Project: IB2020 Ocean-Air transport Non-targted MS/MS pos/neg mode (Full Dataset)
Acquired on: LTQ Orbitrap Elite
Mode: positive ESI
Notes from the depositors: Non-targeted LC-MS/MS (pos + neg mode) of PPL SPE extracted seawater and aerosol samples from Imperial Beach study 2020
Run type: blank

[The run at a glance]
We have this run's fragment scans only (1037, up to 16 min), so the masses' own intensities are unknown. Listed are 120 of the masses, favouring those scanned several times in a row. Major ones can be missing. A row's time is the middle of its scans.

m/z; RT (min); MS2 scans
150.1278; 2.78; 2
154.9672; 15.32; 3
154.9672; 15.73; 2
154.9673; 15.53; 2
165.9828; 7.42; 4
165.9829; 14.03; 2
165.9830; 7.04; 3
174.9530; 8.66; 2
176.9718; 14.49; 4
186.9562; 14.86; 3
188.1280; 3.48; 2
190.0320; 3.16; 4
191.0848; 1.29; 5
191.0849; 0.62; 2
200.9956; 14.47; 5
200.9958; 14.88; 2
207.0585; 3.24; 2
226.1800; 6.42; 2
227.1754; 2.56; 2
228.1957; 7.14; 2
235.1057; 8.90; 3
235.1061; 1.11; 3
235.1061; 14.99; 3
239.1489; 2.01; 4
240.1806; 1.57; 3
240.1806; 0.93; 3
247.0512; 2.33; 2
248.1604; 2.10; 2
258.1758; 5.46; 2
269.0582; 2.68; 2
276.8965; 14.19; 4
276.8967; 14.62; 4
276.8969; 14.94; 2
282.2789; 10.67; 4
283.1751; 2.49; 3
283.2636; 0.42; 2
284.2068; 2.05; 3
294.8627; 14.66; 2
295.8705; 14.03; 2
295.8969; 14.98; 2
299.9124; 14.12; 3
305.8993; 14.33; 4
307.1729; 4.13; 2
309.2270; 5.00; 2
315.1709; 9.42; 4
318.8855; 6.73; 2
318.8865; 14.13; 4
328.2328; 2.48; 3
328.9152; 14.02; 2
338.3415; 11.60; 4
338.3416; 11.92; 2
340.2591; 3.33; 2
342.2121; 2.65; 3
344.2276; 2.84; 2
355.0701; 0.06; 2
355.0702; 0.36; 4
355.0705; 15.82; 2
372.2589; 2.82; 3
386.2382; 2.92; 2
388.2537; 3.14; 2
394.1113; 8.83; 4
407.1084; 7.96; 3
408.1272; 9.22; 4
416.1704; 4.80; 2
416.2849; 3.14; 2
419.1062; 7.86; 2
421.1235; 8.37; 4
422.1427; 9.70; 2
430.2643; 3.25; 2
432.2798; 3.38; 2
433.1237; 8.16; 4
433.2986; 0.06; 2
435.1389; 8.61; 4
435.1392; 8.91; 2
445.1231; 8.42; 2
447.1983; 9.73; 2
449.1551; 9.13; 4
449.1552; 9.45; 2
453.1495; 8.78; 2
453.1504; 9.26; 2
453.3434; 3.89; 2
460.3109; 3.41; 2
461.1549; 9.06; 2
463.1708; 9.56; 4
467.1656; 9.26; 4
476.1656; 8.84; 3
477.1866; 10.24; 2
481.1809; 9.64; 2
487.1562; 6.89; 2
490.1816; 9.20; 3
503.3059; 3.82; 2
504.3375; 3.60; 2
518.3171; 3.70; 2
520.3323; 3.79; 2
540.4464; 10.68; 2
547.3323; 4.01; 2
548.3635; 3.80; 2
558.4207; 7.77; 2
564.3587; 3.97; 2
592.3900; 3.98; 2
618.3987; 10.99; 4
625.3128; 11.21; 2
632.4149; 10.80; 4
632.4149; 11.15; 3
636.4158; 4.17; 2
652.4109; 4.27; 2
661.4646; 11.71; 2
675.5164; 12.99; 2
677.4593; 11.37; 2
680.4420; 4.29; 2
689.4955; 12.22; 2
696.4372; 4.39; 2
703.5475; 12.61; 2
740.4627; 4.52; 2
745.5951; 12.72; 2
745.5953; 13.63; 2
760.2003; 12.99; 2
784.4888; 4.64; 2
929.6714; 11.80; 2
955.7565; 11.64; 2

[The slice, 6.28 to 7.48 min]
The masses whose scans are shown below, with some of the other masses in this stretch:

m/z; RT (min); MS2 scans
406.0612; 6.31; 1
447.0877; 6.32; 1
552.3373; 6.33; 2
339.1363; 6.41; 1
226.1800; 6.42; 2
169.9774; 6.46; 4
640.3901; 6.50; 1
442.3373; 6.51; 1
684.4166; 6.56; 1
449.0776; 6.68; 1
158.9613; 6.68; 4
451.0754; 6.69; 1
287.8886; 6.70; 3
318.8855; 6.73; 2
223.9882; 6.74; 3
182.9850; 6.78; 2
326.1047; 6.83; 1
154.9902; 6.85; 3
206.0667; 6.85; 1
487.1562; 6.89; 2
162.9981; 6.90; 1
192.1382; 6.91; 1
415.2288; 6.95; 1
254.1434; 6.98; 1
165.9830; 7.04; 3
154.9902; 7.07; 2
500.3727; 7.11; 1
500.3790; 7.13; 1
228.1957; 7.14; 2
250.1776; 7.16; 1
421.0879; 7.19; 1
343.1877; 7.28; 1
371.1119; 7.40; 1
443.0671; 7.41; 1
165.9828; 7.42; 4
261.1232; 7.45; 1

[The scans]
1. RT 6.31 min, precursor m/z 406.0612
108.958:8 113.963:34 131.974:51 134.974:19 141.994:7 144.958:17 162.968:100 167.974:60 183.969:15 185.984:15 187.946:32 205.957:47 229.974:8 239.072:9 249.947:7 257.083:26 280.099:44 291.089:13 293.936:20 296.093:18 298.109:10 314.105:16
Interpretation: Likely inorganic or metal-containing ion.

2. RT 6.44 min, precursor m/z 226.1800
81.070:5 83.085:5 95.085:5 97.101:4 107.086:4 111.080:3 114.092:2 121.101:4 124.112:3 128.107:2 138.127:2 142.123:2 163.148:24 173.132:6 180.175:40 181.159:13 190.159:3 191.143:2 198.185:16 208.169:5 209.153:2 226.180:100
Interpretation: Composition C13H24NO2+; not identified further.
Assigned peaks:
- 81.070 C6H9+
- 83.085 C6H11+
- 95.085 C7H11+
- 97.101 C7H13+
- 107.086 C8H11+
- 111.080 C7H11O+
- 114.092 C6H12NO+
- 121.101 C9H13+
- 124.112 C8H14N+
- 128.107 C7H14NO+ (C6H10O lost)
- 138.127 C9H16N+ (C4H8O2 lost)
- 142.123 C8H16NO+ (C5H8O lost)
- 163.148 C12H19+ (CH5NO2 lost)
- 173.132 C13H17+ (2 H2O + NH3 lost)
- 180.175 C12H22N+ (CH2O2 lost)
- 181.159 C12H21O+ (CH3NO lost)
- 190.159 C13H20N+ (2 H2O lost)
- 191.143 C13H19O+ (H2O + NH3 lost)
- 198.185 C12H24NO+ (CO lost)
- 208.169 C13H22NO+ (H2O lost)
- 209.153 C13H21O2+ (NH3 lost)
- 226.180 C13H24NO2+ precursor

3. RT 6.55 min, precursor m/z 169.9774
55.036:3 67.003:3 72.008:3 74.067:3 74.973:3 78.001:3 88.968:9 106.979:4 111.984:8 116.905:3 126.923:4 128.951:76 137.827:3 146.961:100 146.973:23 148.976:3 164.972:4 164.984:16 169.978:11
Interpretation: Likely inorganic or metal-containing ion.

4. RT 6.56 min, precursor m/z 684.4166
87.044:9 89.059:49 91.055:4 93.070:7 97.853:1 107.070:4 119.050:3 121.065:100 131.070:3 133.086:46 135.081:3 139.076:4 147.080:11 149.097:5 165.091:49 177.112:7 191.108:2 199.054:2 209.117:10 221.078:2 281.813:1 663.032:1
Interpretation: Tentatively OCCOCCOCCOCCOCCOCCOCCOCCOCCOCCOCCOCCOCCOc1ccccc1 (C32H58O14, [M+NH4]+).
Assigned peaks:
- 87.044 C4H7O2+
- 89.059 C4H9O2+
- 93.070 C7H9+
- 107.070 C4H11O3+
- 121.065 C8H9O+
- 133.086 C6H13O3+
- 139.076 C8H11O2+
- 147.080 C10H11O+
- 165.091 C10H13O2+
- 177.112 C8H17O4+
- 209.117 C12H17O3+
Ranked candidates for C32H58O14 [M+NH4]+:
- 60% OCCOCCOCCOCCOCCOCCOCCOCCOCCOCCOCCOCCOCCOc1ccccc1
- 40% none of these

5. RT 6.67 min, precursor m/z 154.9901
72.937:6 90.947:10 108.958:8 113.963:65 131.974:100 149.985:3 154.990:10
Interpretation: Likely inorganic or metal-containing ion.

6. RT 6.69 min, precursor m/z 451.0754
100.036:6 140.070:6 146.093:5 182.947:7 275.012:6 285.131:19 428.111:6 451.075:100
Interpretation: Tentatively Capravirine, CC(C)c1nc(COC(N)=O)n(Cc2ccncc2)c1Sc1cc(Cl)cc(Cl)c1 (C20H20Cl2N4O2S, [M+H]+).
Assigned peaks:
- 140.070 C7H10NO2+
- 146.093 C5H12N3O2+
- 285.131 C18H21OS+
- 451.075 C20H21Cl2N4O2S+ precursor
Ranked candidates for C20H20Cl2N4O2S [M+H]+:
- 53% Capravirine, CC(C)c1nc(COC(N)=O)n(Cc2ccncc2)c1Sc1cc(Cl)cc(Cl)c1
- 47% none of these

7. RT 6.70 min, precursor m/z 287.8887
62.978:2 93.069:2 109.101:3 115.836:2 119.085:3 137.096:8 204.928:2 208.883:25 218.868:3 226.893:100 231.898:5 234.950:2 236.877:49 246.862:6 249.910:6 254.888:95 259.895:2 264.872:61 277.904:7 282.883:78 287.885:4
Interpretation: Likely inorganic or metal-containing ion.

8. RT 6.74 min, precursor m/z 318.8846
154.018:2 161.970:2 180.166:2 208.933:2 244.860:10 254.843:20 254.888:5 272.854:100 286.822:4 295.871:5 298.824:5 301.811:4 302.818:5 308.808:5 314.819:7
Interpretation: Likely inorganic or metal-containing ion.

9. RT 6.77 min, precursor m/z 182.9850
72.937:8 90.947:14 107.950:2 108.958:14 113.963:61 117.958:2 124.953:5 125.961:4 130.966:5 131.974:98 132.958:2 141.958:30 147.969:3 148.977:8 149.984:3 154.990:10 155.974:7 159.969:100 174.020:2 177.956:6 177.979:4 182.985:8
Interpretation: Likely inorganic or metal-containing ion.

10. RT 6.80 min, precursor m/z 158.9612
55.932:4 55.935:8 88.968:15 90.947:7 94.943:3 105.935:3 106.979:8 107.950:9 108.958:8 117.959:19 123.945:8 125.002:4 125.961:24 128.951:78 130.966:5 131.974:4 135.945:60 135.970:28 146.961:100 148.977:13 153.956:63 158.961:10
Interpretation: Likely inorganic or metal-containing ion.

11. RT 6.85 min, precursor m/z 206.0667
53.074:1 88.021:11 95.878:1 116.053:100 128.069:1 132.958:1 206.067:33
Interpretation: C8H16NOS2+; most likely C8H15NOS2 as [M+H]+. No structure assigned.
Assigned peaks:
- 88.021 C3H6NS+
- 116.053 C5H10NS+ (C3H6OS lost)
- 206.067 C8H16NOS2+ precursor

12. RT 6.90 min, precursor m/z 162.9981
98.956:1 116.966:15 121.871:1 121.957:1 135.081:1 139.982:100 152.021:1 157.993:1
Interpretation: Likely inorganic or metal-containing ion.

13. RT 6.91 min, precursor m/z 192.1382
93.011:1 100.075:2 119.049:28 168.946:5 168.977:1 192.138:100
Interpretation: Composition C12H18NO+; not identified further.
Assigned peaks:
- 100.075 C5H10NO+ (C7H8 lost)
- 119.049 C8H7O+ (C4H11N lost)
- 192.138 C12H18NO+ precursor

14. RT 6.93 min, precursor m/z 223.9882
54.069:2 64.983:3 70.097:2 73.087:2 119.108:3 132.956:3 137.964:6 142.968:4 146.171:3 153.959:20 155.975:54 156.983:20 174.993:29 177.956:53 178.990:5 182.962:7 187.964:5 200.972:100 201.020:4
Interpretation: Likely inorganic or metal-containing ion.

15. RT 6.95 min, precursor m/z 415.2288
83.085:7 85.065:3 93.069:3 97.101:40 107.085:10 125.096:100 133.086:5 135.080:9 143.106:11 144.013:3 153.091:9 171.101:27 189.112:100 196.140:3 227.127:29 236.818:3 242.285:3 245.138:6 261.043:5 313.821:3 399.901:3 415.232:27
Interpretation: Not annotated.

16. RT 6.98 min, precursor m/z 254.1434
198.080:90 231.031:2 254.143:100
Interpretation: Likely Irgarol, CSc1nc(NC2CC2)nc(NC(C)(C)C)n1 (C11H19N5S, [M+H]+).
Assigned peaks:
- 198.080 C7H12N5S+ (*Nc1nc(NC2CC2)nc(SC)n1)
- 254.143 C11H20N5S+ precursor
Ranked candidates for C11H19N5S [M+H]+:
- 83% Irgarol, CSc1nc(NC2CC2)nc(NC(C)(C)C)n1
- 17% none of these

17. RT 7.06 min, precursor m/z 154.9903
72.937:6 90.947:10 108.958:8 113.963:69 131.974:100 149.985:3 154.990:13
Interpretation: Likely inorganic or metal-containing ion.

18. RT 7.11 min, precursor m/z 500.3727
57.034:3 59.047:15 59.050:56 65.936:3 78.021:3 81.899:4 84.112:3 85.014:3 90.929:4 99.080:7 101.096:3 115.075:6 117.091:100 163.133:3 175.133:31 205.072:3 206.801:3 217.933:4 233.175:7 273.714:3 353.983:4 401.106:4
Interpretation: Not annotated.

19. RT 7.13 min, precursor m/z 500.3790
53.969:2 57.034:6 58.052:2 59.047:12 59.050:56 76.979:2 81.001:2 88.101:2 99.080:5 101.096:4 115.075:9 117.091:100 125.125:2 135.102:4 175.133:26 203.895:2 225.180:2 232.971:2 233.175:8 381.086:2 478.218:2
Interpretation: Likely PPG (8), CC(O)COC(C)COC(C)COC(C)COC(C)COC(C)COC(C)COC(C)CO (C24H50O9, [M+NH4]+).
Assigned peaks:
- 57.034 C3H5O+
- 59.050 C3H7O+
- 99.080 C6H11O+
- 115.075 C6H11O2+
- 117.091 C6H13O2+
- 175.133 C9H19O3+
- 233.175 C12H25O4+
Ranked candidates for C24H50O9 [M+NH4]+:
- 85% PPG (8), CC(O)COC(C)COC(C)COC(C)COC(C)COC(C)COC(C)COC(C)CO
- 15% none of these

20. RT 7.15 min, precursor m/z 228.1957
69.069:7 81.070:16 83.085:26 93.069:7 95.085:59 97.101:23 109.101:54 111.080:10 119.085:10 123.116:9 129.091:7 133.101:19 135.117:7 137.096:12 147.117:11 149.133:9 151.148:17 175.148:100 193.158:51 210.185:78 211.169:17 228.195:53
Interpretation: Composition C13H26NO2+; not identified further.
Assigned peaks:
- 69.069 C5H9+
- 81.070 C6H9+
- 83.085 C6H11+
- 93.069 C7H9+
- 95.085 C7H11+
- 97.101 C7H13+
- 109.101 C8H13+
- 111.080 C7H11O+
- 119.085 C9H11+
- 123.116 C9H15+
- 129.091 C7H13O2+ (C6H13N lost)
- 133.101 C10H13+
- 135.117 C10H15+
- 147.117 C11H15+
- 149.133 C11H17+
- 151.148 C11H19+ (C2H7NO2 lost)
- 175.148 C13H19+ (2 H2O + NH3 lost)
- 193.158 C13H21O+ (H2O + NH3 lost)
- 210.185 C13H24NO+ (H2O lost)
- 211.169 C13H23O2+ (NH3 lost)
- 228.195 C13H26NO2+ precursor

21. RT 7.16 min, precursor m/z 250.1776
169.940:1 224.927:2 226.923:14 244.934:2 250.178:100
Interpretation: Composition C13H25NNaO2+; not identified further. Another ion of the same compound would help confirm this.

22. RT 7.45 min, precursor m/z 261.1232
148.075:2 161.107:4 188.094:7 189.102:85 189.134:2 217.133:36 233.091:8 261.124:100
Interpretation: C14H17N2O3+; most likely C14H16N2O3 as [M+H]+. No structure assigned.
Assigned peaks:
- 161.107 C10H13N2+
- 189.102 C11H13N2O+ (C3H4O2 lost)
- 217.133 C13H17N2O+ (CO2 lost)
- 233.091 C12H13N2O3+ (C2H4 lost)
- 261.124 C14H17N2O3+ precursor

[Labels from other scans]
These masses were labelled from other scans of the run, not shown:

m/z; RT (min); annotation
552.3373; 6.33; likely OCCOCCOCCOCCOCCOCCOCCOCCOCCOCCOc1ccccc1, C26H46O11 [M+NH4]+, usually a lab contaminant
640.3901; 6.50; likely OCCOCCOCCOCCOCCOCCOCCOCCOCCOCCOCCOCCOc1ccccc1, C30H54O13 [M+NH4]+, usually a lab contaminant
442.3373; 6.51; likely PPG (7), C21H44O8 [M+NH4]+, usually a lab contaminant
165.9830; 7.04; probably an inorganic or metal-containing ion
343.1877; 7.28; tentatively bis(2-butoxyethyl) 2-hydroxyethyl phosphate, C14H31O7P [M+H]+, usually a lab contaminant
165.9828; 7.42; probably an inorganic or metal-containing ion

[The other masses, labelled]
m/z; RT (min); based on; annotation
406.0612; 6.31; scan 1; probably an inorganic or metal-containing ion
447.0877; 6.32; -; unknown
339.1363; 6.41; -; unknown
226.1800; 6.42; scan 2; C13H24NO2+
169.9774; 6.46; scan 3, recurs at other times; probably an inorganic or metal-containing ion (perhaps background, or a peak's tail)
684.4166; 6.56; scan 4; tentatively OCCOCCOCCOCCOCCOCCOCCOCCOCCOCCOCCOCCOCCOc1ccccc1, C32H58O14 [M+NH4]+, usually a lab contaminant
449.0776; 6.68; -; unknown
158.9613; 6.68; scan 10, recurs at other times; probably an inorganic or metal-containing ion (perhaps background, or a peak's tail)
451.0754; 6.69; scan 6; tentatively Capravirine, C20H20Cl2N4O2S [M+H]+
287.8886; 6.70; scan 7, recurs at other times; probably an inorganic or metal-containing ion (perhaps background, or a peak's tail)
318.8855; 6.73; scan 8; probably an inorganic or metal-containing ion
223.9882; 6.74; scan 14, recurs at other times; probably an inorganic or metal-containing ion (perhaps background, or a peak's tail)
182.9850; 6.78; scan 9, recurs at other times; probably an inorganic or metal-containing ion (perhaps background, or a peak's tail)
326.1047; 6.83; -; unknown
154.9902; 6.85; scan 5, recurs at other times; probably an inorganic or metal-containing ion (perhaps background, or a peak's tail)
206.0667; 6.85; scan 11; probably C8H15NOS2 [M+H]+
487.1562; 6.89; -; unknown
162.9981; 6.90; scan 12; probably an inorganic or metal-containing ion
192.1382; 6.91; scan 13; C12H18NO+
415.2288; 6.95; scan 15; unknown
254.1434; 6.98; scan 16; likely Irgarol, C11H19N5S [M+H]+
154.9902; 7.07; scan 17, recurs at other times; probably an inorganic or metal-containing ion (perhaps background, or a peak's tail)
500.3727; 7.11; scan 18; unknown
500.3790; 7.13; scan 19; likely PPG (8), C24H50O9 [M+NH4]+, usually a lab contaminant
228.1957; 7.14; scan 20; C13H26NO2+
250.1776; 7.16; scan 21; probably C13H25NNaO2+
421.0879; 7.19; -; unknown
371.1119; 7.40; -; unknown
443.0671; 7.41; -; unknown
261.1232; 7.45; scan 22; probably C14H16N2O3 [M+H]+